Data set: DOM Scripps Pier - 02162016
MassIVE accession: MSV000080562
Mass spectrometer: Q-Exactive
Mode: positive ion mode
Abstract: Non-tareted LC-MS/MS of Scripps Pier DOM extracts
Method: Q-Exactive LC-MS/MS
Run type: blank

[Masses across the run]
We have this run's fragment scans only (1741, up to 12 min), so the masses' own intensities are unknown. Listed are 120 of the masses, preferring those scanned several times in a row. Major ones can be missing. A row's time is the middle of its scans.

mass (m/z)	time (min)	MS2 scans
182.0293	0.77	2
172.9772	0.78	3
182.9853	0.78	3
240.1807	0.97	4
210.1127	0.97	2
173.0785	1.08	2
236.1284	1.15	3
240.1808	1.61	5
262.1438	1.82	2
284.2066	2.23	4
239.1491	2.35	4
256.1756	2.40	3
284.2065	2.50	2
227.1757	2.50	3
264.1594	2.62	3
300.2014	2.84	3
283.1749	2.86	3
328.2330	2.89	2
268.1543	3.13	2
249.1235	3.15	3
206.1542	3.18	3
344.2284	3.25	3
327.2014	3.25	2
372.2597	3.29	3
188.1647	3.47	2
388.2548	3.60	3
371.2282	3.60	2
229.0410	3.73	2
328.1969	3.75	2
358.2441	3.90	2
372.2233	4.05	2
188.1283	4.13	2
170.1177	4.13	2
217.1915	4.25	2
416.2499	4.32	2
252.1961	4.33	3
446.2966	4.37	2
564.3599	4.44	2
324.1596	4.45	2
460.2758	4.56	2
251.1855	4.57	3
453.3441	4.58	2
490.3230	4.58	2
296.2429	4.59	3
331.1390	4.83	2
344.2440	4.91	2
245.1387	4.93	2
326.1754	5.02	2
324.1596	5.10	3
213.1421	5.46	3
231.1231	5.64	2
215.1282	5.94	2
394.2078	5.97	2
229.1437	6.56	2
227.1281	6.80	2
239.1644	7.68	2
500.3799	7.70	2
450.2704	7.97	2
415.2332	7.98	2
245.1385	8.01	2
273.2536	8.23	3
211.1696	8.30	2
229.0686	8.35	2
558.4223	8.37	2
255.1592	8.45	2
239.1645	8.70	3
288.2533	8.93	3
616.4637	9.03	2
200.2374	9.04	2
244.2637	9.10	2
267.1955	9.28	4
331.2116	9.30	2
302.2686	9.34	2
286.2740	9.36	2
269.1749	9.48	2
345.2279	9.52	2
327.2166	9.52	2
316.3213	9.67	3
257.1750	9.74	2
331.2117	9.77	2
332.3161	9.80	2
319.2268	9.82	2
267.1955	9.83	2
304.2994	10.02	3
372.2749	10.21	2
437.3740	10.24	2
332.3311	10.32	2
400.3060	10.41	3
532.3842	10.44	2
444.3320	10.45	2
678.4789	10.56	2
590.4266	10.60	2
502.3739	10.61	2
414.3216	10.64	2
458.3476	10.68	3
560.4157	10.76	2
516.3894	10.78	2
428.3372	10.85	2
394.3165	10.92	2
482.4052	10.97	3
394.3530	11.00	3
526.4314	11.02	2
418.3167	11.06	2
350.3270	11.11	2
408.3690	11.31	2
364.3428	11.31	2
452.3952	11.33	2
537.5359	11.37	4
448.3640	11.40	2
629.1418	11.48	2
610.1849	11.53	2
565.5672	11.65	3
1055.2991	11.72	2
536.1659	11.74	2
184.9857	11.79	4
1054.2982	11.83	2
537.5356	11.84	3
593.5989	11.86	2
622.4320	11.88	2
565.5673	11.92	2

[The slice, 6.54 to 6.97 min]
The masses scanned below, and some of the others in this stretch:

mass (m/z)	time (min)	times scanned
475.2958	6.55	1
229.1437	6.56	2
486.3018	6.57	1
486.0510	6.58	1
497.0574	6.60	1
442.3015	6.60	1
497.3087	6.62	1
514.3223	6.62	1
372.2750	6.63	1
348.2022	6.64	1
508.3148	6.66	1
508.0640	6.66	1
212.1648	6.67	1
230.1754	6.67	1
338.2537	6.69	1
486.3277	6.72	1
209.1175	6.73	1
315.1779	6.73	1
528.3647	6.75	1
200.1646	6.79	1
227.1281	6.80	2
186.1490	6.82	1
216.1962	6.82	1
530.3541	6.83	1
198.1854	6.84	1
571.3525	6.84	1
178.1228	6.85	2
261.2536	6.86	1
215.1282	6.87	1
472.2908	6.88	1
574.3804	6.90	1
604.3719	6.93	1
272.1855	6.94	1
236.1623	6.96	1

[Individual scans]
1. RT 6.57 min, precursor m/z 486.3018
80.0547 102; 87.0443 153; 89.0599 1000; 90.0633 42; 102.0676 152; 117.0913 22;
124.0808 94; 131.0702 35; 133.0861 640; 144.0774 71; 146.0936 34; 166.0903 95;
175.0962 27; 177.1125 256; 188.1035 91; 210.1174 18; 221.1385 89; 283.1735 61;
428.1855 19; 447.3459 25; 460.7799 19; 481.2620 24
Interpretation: Fragments with one fitting formula: 133.0861 C6H13O3+, 89.0599 C4H9O2+, 87.0443 C4H7O2+.

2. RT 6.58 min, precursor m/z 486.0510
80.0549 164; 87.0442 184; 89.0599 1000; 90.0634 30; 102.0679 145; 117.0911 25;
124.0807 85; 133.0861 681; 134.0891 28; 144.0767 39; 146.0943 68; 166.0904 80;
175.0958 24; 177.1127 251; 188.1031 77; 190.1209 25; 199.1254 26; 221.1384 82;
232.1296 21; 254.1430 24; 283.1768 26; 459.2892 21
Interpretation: Fragments with one fitting formula: 133.0861 C6H13O3+, 89.0599 C4H9O2+, 87.0442 C4H7O2+.

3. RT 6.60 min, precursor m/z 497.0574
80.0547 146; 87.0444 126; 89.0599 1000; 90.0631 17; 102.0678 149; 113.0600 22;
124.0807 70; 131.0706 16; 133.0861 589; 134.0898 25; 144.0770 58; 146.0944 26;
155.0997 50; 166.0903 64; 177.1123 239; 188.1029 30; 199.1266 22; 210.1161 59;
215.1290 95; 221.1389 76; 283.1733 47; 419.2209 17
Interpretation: Fragments with one fitting formula: 144.0770 C5H10N3O2+, 133.0861 C6H13O3+, 89.0599 C4H9O2+, 87.0444 C4H7O2+.

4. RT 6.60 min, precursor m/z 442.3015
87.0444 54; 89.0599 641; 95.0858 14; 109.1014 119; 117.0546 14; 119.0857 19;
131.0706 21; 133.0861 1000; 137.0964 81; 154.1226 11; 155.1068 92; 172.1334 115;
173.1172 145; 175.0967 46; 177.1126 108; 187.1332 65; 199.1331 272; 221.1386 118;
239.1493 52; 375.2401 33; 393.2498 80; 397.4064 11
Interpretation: Ranked ion formulas (unconfirmed): C20H44NO9+ 0.85. Under C20H44NO9+: fragments: 393.2498 C19H37O8+, 239.1493 C10H23O6+, 221.1386 C10H21O5+, 199.1331 C11H19O3+, 187.1332 C10H19O3+, 177.1126 C8H17O4+, 175.0967 C8H15O4+, 173.1172 C9H17O3+, 172.1334 C9H18NO2+, 155.1068 C9H15O2+, 137.0964 C9H13O+, 133.0861 C6H13O3+, 109.1014 C8H13+, 89.0599 C4H9O2+, 87.0444 C4H7O2+.

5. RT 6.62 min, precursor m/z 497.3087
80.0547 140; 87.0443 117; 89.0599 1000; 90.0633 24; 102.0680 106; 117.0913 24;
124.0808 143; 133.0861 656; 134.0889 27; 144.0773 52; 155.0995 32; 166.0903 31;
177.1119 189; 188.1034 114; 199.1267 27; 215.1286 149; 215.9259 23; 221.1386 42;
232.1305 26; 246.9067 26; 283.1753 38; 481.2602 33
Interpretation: Fragments with one fitting formula: 144.0773 C5H10N3O2+, 133.0861 C6H13O3+, 89.0599 C4H9O2+, 87.0443 C4H7O2+.

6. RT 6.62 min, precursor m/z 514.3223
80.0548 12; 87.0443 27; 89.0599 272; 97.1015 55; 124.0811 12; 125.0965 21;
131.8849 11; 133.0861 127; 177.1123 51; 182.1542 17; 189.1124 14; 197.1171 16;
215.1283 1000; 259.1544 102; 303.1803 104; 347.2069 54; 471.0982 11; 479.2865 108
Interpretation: Ion C23H48NO11+, likely [M+NH4]+ of C23H44O11; structure open.
Peak formulas, by exact mass: 89.0599 = C4H9O2+ | 97.1015 = C7H13+ | 133.0861 = C6H13O3+ | 177.1123 = C8H17O4+ | 215.1283 = C11H19O4+ | 259.1544 = C13H23O5+ | 479.2865 = C23H43O10+ (loss of H2O + NH3)
Chance of each structure for C23H44O11 [M+NH4]+: O=C(O)CCCCCCCC(=O)OCCOCCOCCOCCOCCOCCOCCO (in silico), p=0.15 | O=C(CCCCCCCC(=O)OCCOCCOCCOCCO)OCCOCCOCCO (in silico), p=0.07 | none of these, p=0.78

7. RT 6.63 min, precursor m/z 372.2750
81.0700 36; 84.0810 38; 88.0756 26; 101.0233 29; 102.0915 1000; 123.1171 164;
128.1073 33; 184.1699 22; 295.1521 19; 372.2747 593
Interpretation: Best ion formula, uncertain: C20H38NO5+.
Peak formulas, by exact mass: 102.0915 = C5H12NO+ | 123.1171 = C9H15+ | 372.2747 = C20H38NO5+ precursor

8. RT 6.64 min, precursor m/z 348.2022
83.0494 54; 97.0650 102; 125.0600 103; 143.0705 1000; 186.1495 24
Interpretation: Best ion formula, uncertain: C16H30NO7+.
Peak formulas, by exact mass: 83.0494 = C5H7O+ | 97.0650 = C6H9O+ | 125.0600 = C7H9O2+ | 143.0705 = C7H11O3+

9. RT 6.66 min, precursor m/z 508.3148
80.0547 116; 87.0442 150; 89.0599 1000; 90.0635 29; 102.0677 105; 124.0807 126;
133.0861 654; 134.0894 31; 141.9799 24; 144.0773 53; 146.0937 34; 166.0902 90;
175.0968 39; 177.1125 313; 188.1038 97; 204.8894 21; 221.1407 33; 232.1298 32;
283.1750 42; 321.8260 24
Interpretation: Ion C24H46NO10+, likely [M+NH4]+ of C24H42O10; structure open.
Peak formulas, by exact mass: 87.0442 = C4H7O2+ | 89.0599 = C4H9O2+ | 133.0861 = C6H13O3+ | 177.1125 = C8H17O4+ | 283.1750 = C12H27O7+
Chance of each structure for C24H42O10 [M+NH4]+: OCCOCCOCCOCCOCCOCCOCCOCCOCCOc1ccccc1, p=0.47 | none of these, p=0.53

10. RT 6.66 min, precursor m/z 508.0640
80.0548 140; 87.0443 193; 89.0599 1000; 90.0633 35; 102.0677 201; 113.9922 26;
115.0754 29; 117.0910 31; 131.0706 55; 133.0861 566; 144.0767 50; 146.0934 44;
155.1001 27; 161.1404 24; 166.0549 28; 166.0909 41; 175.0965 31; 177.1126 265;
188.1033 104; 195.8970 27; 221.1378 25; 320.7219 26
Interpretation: Fragments with one fitting formula: 144.0767 C5H10N3O2+, 133.0861 C6H13O3+, 131.0706 C6H11O3+, 89.0599 C4H9O2+, 87.0443 C4H7O2+.

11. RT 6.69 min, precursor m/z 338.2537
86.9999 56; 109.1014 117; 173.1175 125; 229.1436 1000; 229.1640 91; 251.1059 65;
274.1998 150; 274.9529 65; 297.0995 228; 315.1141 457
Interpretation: Fragments with one fitting formula: 109.1014 C8H13+.

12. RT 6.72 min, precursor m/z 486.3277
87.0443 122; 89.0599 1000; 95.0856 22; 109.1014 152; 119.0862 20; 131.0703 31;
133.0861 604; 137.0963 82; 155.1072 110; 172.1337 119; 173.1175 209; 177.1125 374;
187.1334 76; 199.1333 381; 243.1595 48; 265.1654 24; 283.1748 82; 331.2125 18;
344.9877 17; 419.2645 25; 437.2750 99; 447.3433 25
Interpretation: Best ion formula, uncertain: C22H48NO10+.
Peak formulas, by exact mass: 87.0443 = C4H7O2+ | 89.0599 = C4H9O2+ | 109.1014 = C8H13+ | 133.0861 = C6H13O3+ | 137.0963 = C9H13O+ | 155.1072 = C9H15O2+ | 172.1337 = C9H18NO2+ | 173.1175 = C9H17O3+ | 177.1125 = C8H17O4+ | 187.1334 = C10H19O3+ | 199.1333 = C11H19O3+ | 243.1595 = C13H23O4+ | 283.1748 = C12H27O7+ | 437.2750 = C21H41O9+

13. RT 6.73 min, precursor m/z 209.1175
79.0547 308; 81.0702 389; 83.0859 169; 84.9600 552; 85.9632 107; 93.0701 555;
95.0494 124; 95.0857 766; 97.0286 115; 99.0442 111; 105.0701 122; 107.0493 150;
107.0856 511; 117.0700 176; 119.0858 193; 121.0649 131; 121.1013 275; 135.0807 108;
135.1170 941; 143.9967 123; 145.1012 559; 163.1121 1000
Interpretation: The ion is C12H17O3+.
Peak formulas, by exact mass: 79.0547 = C6H7+ (loss of C6H10O3) | 81.0702 = C6H9+ (loss of C6H8O3) | 83.0859 = C6H11+ (loss of C6H6O3) | 93.0701 = C7H9+ (loss of C5H8O3) | 95.0494 = C6H7O+ (loss of C6H10O2) | 95.0857 = C7H11+ (loss of C5H6O3) | 97.0286 = C5H5O2+ (loss of C7H12O) | 99.0442 = C5H7O2+ (loss of C7H10O) | 105.0701 = C8H9+ (loss of C4H8O3) | 107.0493 = C7H7O+ (loss of C5H10O2) | 107.0856 = C8H11+ (loss of C4H6O3) | 117.0700 = C9H9+ (loss of C3H8O3) | 119.0858 = C9H11+ (loss of C3H6O3) | 121.0649 = C8H9O+ (loss of C4H8O2) | 121.1013 = C9H13+ (loss of C3H4O3) | 135.0807 = C9H11O+ (loss of C3H6O2) | 135.1170 = C10H15+ (loss of C2H2O3) | 145.1012 = C11H13+ (loss of CH2O2 + H2O) | 163.1121 = C11H15O+ (loss of CH2O2)

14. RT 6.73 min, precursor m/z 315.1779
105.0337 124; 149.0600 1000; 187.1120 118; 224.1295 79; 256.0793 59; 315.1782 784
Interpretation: Ranked ion formulas (unconfirmed): C14H28NaO6+ 0.10.

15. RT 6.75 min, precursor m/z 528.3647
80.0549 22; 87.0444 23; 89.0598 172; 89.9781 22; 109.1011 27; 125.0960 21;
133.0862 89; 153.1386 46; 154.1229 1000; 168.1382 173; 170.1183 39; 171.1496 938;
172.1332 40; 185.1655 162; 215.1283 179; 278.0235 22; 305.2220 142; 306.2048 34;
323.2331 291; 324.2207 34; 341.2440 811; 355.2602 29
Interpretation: Fragments with one fitting formula: 171.1496 C9H19N2O+, 154.1229 C9H16NO+, 133.0862 C6H13O3+, 89.0598 C4H9O2+. Ranked ion formulas (unconfirmed): C27H50N3O7+ 0.17.

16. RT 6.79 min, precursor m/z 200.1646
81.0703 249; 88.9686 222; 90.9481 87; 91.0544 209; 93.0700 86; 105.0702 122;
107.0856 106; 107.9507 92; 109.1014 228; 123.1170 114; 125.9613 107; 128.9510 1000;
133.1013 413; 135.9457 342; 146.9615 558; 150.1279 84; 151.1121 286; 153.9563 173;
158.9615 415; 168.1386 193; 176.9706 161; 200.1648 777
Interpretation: Best ion formula, uncertain: C11H22NO2+. Much of the strong signal is not assigned to this ion.

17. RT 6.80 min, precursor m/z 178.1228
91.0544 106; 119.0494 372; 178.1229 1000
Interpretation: The ion is C11H16NO+.
Peak formulas, by exact mass: 91.0544 = C7H7+ (loss of C4H9NO) | 119.0494 = C8H7O+ (loss of C3H9N) | 178.1229 = C11H16NO+ precursor

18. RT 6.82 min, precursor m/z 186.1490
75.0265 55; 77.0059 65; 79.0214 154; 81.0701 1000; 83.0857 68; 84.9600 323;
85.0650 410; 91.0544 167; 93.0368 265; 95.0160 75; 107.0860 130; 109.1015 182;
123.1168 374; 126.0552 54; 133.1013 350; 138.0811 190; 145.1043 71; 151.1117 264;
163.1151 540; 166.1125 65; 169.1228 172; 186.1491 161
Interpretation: The ion is C10H20NO2+.
Peak formulas, by exact mass: 81.0701 = C6H9+ (loss of C4H11NO2) | 83.0857 = C6H11+ (loss of C4H9NO2) | 85.0650 = C5H9O+ (loss of C5H11NO) | 91.0544 = C7H7+ | 107.0860 = C8H11+ | 109.1015 = C8H13+ (loss of C2H7NO2) | 123.1168 = C9H15+ (loss of CH5NO2) | 133.1013 = C10H13+ (loss of 2 H2O + NH3) | 151.1117 = C10H15O+ (loss of H2O + NH3) | 169.1228 = C10H17O2+ (loss of NH3) | 186.1491 = C10H20NO2+ precursor

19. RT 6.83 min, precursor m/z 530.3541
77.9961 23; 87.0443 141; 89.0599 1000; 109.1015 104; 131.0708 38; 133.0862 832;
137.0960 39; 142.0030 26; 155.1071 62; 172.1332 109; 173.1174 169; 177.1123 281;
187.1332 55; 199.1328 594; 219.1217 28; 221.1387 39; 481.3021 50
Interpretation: Ion C24H52NO11+, likely [M+NH4]+ of C24H48O11; structure open.
Peak formulas, by exact mass: 87.0443 = C4H7O2+ | 89.0599 = C4H9O2+ | 109.1015 = C8H13+ | 133.0862 = C6H13O3+ | 155.1071 = C9H15O2+ | 172.1332 = C9H18NO2+ | 173.1174 = C9H17O3+ | 177.1123 = C8H17O4+ | 187.1332 = C10H19O3+ | 199.1328 = C11H19O3+ | 481.3021 = C23H45O10+

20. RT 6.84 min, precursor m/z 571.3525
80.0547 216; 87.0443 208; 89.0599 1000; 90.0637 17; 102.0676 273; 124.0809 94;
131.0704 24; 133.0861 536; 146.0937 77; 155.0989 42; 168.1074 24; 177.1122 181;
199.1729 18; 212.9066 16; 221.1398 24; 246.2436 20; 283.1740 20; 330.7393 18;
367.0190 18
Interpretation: Fragments with one fitting formula: 133.0861 C6H13O3+, 89.0599 C4H9O2+, 87.0443 C4H7O2+.

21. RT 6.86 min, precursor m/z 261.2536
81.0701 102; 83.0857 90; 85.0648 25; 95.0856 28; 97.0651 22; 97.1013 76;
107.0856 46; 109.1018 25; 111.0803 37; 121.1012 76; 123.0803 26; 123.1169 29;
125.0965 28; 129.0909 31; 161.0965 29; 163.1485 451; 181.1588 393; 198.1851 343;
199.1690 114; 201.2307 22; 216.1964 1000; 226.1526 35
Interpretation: Best ion formula, uncertain: C14H33N2O2+.
Peak formulas, by exact mass: 81.0701 = C6H9+ | 83.0857 = C6H11+ | 97.1013 = C7H13+ | 107.0856 = C8H11+ | 121.1012 = C9H13+ | 198.1851 = C12H24NO+ | 216.1964 = C12H26NO2+ (loss of C2H7N)

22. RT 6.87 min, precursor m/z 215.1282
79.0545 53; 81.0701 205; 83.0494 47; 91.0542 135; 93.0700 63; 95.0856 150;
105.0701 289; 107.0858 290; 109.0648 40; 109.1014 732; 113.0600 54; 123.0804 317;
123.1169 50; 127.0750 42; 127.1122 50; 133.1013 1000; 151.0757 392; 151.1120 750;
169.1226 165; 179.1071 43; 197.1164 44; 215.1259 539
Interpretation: Level 3: C11H18O4 | [M+H]+ | 2-Undecenedioic acid or isomer | O=C(O)C=CCCCCCCCC(=O)O Shorthand FA 11:2;O2.
Peak formulas, by exact mass: 79.0545 = C6H7+ (loss of C5H12O4) | 81.0701 = C6H9+ (loss of C5H10O4) | 83.0494 = C5H7O+ (loss of C6H12O3) | 91.0542 = C7H7+ | 93.0700 = C7H9+ (loss of C4H10O4) | 105.0701 = C8H9+ | 107.0858 = C8H11+ (loss of C3H8O4) | 109.0648 = C7H9O+ (loss of C4H10O3) | 109.1014 = C8H13+ (loss of C3H6O4) | 113.0600 = C6H9O2+ (loss of C5H10O2) | 123.1169 = C9H15+ (loss of C2H4O4) | 133.1013 = C10H13+ | 151.1120 = C10H15O+ (loss of CH2O2 + H2O) | 215.1259 = C11H19O4+ precursor

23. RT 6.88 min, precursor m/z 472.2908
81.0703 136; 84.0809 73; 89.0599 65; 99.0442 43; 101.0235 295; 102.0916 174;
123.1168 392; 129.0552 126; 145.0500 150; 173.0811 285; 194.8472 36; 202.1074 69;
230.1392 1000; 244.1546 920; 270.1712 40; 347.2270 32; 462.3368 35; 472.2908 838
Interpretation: Best ion formula, uncertain: C24H42NO8+.
Peak formulas, by exact mass: 81.0703 = C6H9+ | 84.0809 = C5H10N+ | 89.0599 = C4H9O2+ | 99.0442 = C5H7O2+ | 101.0235 = C4H5O3+ | 102.0916 = C5H12NO+ | 123.1168 = C9H15+ | 129.0552 = C6H9O3+ | 145.0500 = C6H9O4+ | 173.0811 = C8H13O4+ | 202.1074 = C9H16NO4+ | 230.1392 = C11H20NO4+ | 244.1546 = C12H22NO4+ | 270.1712 = C14H24NO4+ | 472.2908 = C24H42NO8+ precursor

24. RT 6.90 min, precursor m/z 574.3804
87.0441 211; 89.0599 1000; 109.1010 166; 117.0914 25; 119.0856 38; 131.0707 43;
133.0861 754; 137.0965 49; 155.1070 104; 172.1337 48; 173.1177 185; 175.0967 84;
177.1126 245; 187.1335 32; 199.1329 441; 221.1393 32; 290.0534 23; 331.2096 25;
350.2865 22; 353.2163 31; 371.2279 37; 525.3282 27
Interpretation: Ion C26H56NO12+, likely [M+NH4]+ of C26H52O12; structure open.
Peak formulas, by exact mass: 87.0441 = C4H7O2+ | 89.0599 = C4H9O2+ | 109.1010 = C8H13+ | 131.0707 = C6H11O3+ | 133.0861 = C6H13O3+ | 137.0965 = C9H13O+ | 155.1070 = C9H15O2+ | 172.1337 = C9H18NO2+ | 173.1177 = C9H17O3+ | 175.0967 = C8H15O4+ | 177.1126 = C8H17O4+ | 199.1329 = C11H19O3+

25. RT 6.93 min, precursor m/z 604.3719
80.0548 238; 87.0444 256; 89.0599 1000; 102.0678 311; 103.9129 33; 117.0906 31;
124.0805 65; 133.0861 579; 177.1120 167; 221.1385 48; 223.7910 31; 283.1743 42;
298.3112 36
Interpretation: Fragments with one fitting formula: 133.0861 C6H13O3+, 89.0599 C4H9O2+, 87.0444 C4H7O2+. Ranked ion formulas (unconfirmed): C30H54NO11+ 0.10.

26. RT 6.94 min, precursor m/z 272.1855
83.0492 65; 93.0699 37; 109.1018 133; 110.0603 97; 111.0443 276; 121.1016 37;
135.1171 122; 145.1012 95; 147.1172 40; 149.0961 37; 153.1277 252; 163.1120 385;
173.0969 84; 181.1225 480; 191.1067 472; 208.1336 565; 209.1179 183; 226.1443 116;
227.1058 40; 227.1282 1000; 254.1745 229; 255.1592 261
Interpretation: The ion is C14H26NO4+.
Peak formulas, by exact mass: 83.0492 = C5H7O+ (loss of C9H19NO3) | 109.1018 = C8H13+ (loss of C6H13NO4) | 111.0443 = C6H7O2+ (loss of C8H19NO2) | 135.1171 = C10H15+ (loss of C4H11NO4) | 145.1012 = C11H13+ | 147.1172 = C11H15+ | 153.1277 = C10H17O+ (loss of C4H9NO3) | 163.1120 = C11H15O+ | 173.0969 = C12H13O+ | 181.1225 = C11H17O2+ (loss of C3H9NO2) | 191.1067 = C12H15O2+ | 208.1336 = C12H18NO2+ | 209.1179 = C12H17O3+ | 226.1443 = C12H20NO3+ (loss of C2H6O) | 227.1282 = C12H19O4+ (loss of C2H7N) | 254.1745 = C14H24NO3+ (loss of H2O) | 255.1592 = C14H23O4+ (loss of NH3)

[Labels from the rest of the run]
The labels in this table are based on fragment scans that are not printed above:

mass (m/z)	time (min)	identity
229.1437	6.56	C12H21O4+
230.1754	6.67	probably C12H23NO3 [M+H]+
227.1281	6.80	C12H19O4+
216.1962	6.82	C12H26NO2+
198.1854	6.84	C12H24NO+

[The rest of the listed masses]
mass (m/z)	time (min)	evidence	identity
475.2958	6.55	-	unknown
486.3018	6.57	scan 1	unknown
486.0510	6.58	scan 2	unknown
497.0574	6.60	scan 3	unknown
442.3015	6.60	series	likely a PEG-type polymer or detergent, one of a series with steps of C2H4O
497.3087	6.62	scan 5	unknown
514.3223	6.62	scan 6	probably C23H44O11 [M+NH4]+
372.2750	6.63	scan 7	tentatively C20H38NO5+
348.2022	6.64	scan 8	tentatively C16H30NO7+
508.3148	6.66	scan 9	probably C24H42O10 [M+NH4]+
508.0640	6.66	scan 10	unknown
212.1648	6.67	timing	probably [M+H-H2O]+ of the molecule that gives 230.1754 (C12H23NO3)
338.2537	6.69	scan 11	unknown
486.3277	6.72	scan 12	tentatively C22H48NO10+, in a PEG-type series, so probably a contaminant
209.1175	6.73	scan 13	C12H17O3+
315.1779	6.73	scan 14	unknown
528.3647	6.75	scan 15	unknown
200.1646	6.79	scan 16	tentatively C11H22NO2+ (the spectrum may be mixed)
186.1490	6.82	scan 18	C10H20NO2+
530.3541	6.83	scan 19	probably C24H48O11 [M+NH4]+, in a PEG-type series, so probably a contaminant
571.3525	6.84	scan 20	unknown
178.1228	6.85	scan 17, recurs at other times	C11H16NO+ (perhaps background, or a peak's tail)
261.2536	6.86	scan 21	tentatively C14H33N2O2+
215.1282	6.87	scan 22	tentatively 2-Undecenedioic acid or an isomer, C11H18O4 [M+H]+
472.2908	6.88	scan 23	tentatively C24H42NO8+
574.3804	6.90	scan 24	probably C26H52O12 [M+NH4]+, in a PEG-type series, so probably a contaminant
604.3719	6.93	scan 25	unknown
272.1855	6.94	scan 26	C14H26NO4+
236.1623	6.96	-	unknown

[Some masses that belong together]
- At 6.67 min, 2 masses probably come from one molecule, C12H23NO3: 230.1754 [M+H]+ and 212.1648 [M+H-H2O]+.